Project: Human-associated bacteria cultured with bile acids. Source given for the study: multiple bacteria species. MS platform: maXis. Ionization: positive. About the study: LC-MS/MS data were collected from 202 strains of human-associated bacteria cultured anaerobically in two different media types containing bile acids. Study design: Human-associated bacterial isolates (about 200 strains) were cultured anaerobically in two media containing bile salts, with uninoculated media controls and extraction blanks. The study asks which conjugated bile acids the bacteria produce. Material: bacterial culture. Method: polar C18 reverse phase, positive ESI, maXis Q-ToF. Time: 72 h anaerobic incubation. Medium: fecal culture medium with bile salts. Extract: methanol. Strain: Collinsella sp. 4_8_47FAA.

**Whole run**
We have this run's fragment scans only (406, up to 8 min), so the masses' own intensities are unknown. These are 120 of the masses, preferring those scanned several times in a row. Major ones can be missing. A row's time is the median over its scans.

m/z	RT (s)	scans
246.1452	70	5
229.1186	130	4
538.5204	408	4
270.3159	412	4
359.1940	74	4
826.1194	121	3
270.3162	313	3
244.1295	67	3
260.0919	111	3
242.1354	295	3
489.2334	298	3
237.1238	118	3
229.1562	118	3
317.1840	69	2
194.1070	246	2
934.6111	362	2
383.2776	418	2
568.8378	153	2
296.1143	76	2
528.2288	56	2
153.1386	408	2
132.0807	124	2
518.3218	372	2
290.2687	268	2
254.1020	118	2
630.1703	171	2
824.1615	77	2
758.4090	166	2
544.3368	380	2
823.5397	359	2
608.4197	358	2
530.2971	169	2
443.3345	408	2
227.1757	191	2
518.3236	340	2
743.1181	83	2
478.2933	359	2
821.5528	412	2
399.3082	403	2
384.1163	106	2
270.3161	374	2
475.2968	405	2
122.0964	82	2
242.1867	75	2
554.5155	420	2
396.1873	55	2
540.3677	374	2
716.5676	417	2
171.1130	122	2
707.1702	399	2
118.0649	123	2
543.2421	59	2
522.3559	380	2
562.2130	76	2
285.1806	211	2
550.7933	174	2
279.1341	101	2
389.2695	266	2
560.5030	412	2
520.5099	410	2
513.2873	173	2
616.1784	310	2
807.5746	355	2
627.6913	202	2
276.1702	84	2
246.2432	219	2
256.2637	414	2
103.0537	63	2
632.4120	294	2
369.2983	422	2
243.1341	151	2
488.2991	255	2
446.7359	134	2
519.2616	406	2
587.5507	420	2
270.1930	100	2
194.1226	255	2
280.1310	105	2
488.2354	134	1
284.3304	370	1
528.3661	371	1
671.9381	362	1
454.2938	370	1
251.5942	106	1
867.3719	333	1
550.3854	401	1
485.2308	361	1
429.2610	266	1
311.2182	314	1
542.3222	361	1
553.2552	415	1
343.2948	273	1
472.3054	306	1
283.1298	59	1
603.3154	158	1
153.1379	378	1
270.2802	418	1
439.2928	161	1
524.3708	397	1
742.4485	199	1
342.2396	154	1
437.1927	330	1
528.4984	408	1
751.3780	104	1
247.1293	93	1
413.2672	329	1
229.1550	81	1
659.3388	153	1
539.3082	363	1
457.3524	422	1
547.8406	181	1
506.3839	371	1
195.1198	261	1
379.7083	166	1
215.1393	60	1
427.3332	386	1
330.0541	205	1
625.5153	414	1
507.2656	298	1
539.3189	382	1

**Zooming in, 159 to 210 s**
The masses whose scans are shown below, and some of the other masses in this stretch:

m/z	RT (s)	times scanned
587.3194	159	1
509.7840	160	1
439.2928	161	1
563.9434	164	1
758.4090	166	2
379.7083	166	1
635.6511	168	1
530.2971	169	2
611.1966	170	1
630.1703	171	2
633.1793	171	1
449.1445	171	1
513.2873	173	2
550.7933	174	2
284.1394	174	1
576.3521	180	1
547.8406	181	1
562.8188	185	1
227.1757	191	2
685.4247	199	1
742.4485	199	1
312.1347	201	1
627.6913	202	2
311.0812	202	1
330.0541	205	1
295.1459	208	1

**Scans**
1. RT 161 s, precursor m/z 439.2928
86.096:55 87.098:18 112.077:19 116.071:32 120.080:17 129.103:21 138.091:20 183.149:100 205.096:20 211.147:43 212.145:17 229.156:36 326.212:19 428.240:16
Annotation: Ion formula probably C22H39N4O5+. This scan alone may not settle the call.
Annotated peaks:
  86.096 C5H12N+
  116.071 C5H10NO2+
  120.080 C8H10N+
  129.103 C6H13N2O+
  138.091 C8H12NO+
  183.149 C10H19N2O+
  205.096 C11H13N2O2+
  211.147 C16H19+
  229.156 C14H19N3+•
  326.212 C21H28NO2+

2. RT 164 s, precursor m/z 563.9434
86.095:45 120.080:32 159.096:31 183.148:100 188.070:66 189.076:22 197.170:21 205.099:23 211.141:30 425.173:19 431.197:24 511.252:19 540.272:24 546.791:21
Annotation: By mass alone: 120.080 C8H10N+.

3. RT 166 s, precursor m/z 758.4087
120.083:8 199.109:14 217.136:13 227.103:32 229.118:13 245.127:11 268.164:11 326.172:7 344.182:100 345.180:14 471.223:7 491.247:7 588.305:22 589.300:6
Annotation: C37H56N7O10+; most likely C37H55N7O10 as [M+H]+. No structure assigned. Likely class: Carboxylic acids and derivatives.
Ranked candidates for C37H55N7O10 [M+H]+:
  CC(NC(=O)C(N)C(C)C)C(=O)N1CCCC1C(=O)NC(Cc1ccccc1)C(=O)N1CCCC1C(=O)NC(CCC(=O)O)C(=O)NC(C(=O)O)C(C)C (in silico) 22%
  something else 78%
Annotated peaks:
  229.118 C10H17N2O4+
  245.127 C14H17N2O2+
  326.172 C16H20N7O+
  345.180 C19H25N2O4+

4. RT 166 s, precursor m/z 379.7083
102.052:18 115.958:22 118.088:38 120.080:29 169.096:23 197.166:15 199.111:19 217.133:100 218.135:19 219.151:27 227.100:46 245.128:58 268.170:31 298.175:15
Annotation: By mass alone: 120.080 C8H10N+.

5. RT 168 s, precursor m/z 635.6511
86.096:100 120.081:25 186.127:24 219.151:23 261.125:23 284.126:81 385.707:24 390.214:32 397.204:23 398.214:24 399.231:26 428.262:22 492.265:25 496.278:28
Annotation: By mass alone: 120.081 C8H10N+, 86.096 C5H12N+.

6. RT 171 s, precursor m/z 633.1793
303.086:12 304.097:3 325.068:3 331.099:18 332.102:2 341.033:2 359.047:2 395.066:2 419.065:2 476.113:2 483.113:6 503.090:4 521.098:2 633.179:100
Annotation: [M+Na]+ of C28H34O15; probably Neohesperidin, COc1ccc(C2CC(=O)c3c(O)cc(OC4OC(CO)C(O)C(O)C4OC4OC(C)C(O)C(O)C4O)cc3O2)cc1O or a near isomer. Likely class: Flavonoids.
Ranked candidates for C28H34O15 [M+Na]+:
  Neohesperidin, COc1ccc(C2CC(=O)c3c(O)cc(OC4OC(CO)C(O)C(O)C4OC4OC(C)C(O)C(O)C4O)cc3O2)cc1O 9%
  Hesperidin, COc1ccc(C2CC(=O)c3c(O)cc(OC4OC(COC5OC(C)C(O)C(O)C5O)C(O)C(O)C4O)cc3O2)cc1O 6%
  COc1cc(C2CC(=O)c3c(O)cc(OC4OC(CO)C(O)C(O)C4OC4OC(C)C(O)C(O)C4O)cc3O2)ccc1O 6%
  COc1ccc(C=CC(=O)c2c(O)cc(OC3OC(CO)C(O)C(O)C3OC3OC(C)C(O)C(O)C3O)cc2O)cc1O 6%
  Clematin, COc1cc(C2CC(=O)c3c(O)cc(OC4OC(COC5OC(C)C(O)C(O)C5O)C(O)C(O)C4O)cc3O2)ccc1O 4%
  something else 69%
Annotated peaks:
  303.086 C16H15O6+
  325.068 C16H14NaO6+
  331.099 C12H20NaO9+
  483.113 C21H23O13+
  633.179 precursor

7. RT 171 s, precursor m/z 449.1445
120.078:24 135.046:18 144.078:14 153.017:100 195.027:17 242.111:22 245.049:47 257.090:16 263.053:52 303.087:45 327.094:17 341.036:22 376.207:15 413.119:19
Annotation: The ion is C22H25O10+. This scan alone may not settle the call.

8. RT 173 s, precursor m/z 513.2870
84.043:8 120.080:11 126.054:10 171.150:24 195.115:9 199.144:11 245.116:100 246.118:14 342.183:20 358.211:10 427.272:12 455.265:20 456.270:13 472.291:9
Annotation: By mass alone: 171.150 C9H19N2O+, 120.080 C8H10N+.

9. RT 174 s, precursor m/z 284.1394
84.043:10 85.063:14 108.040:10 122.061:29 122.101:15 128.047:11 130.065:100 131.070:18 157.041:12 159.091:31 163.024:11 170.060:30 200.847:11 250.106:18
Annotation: Tentatively cyclo(L-Trp-L-Pro), O=C1NC(Cc2c[nH]c3ccccc23)C(=O)N2CCCC12 or a related isomer (C16H17N3O2, [M+H]+).
Ranked candidates for C16H17N3O2 [M+H]+:
  cyclo(L-Trp-L-Pro), O=C1NC(Cc2c[nH]c3ccccc23)C(=O)N2CCCC12 38%
  something else 62%
Annotated peaks:
  130.065 C9H8N+
  159.091 C10H11N2+
  170.060 C11H8NO+

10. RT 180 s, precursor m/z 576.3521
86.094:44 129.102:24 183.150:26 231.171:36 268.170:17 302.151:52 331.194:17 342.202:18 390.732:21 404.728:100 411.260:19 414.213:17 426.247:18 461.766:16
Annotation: No annotation.

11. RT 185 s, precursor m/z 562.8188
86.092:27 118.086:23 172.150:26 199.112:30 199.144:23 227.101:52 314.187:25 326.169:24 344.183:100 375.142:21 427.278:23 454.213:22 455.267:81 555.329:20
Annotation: By mass alone: 118.086 C5H12NO2+.

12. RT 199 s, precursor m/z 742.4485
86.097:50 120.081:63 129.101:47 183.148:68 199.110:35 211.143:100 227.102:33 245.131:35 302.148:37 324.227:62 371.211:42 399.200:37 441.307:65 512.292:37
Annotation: Tentatively CCC(C)C(NC(=O)C1CCCN1C(=O)C(Cc1ccccc1)NC(=O)C1CCCN1C(=O)CN)C(=O)NC(CC(C)C)C(=O)NC(C(=O)O)C(C)C or a related isomer (C38H59N7O8, [M+H]+).
Annotated peaks:
  86.097 C5H12N+
  120.081 C8H10N+
  199.110 C12H13N3+•
  211.143 C11H19N2O2+
  227.102 C10H15N2O4+
  324.227 C17H30N3O3+
  371.211 C25H27N2O+
  441.307 C22H41N4O5+
  512.292 C23H40N6O7+•

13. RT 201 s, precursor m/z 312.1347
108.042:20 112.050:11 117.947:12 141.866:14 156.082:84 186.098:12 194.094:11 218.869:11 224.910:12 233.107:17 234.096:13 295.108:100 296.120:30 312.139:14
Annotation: C17H18N3O3+; most likely C17H17N3O3 as [M+H]+. No structure assigned.
Annotated peaks:
  112.050 C4H6N3O+
  156.082 C11H10N+
  194.094 C11H14O3+•
  233.107 C16H13N2+ (loss of CH5NO3)
  295.108 C17H15N2O3+ (loss of NH3)

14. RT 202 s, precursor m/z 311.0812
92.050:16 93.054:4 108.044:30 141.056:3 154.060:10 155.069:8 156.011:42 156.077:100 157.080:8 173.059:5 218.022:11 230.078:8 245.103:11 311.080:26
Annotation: Likely Sulfadimethoxine, COc1cc(NS(=O)(=O)c2ccc(N)cc2)nc(OC)n1 (C12H14N4O4S, [M+H]+). Likely class: Benzene and substituted derivatives.
Ranked candidates for C12H14N4O4S [M+H]+:
  Sulfadimethoxine, COc1cc(NS(=O)(=O)c2ccc(N)cc2)nc(OC)n1 78%
  sulphamoprine, COc1cc(OC)nc(NS(=O)(=O)c2ccc(N)cc2)n1 9%
  Sulfadoxine, COc1ncnc(NS(=O)(=O)c2ccc(N)cc2)c1OC 5%
  something else 8%
Annotated peaks:
  92.050 C6H6N+
  108.044 C6H6NO+
  154.060 C6H8N3O2+
  155.069 C8H11O3+
  156.011 C6H6NO2S+
  156.077 C6H10N3O2+
  218.022 C6H8N3O4S+ (loss of C6H7N)
  245.103 C12H13N4O2+ (loss of H2O2S)
  311.080 precursor

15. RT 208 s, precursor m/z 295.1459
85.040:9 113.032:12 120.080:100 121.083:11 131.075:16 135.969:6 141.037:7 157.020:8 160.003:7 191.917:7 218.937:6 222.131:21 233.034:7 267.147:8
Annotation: Ion formula probably C18H19N2O2+. This scan alone may not settle the call.
Annotated peaks:
  85.040 C3H5N2O+
  120.080 C8H10N+

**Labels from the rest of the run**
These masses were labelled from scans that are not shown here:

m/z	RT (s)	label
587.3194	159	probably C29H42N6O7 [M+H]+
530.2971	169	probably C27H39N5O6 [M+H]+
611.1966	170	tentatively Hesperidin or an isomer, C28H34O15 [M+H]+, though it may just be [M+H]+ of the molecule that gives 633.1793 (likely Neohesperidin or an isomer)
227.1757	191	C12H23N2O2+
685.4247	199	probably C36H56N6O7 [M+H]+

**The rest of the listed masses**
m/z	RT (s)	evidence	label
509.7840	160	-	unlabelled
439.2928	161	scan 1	tentatively C22H39N4O5+
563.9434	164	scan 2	unlabelled
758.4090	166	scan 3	probably C37H55N7O10 [M+H]+
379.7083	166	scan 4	unlabelled
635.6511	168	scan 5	unlabelled
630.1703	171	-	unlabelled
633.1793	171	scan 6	likely Neohesperidin or an isomer, C28H34O15 [M+Na]+
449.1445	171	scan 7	probably C22H25O10+
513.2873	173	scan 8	unlabelled
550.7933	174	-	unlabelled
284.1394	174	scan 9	tentatively cyclo(L-Trp-L-Pro) or an isomer, C16H17N3O2 [M+H]+
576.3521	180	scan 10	unlabelled
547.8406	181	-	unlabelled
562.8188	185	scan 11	unlabelled
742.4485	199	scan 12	tentatively CCC(C)C(NC(=O)C1CCCN1C(=O)C(Cc1ccccc1)NC(=O)C1CCCN1C(=O)CN)C(=O)NC(CC(C)C)C(=O)NC(C(=O)O)C(C)C or an isomer, C38H59N7O8 [M+H]+
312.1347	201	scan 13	probably C17H17N3O3 [M+H]+
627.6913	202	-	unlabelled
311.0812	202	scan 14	likely Sulfadimethoxine, C12H14N4O4S [M+H]+, often an added standard
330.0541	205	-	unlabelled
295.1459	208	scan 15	tentatively C18H19N2O2+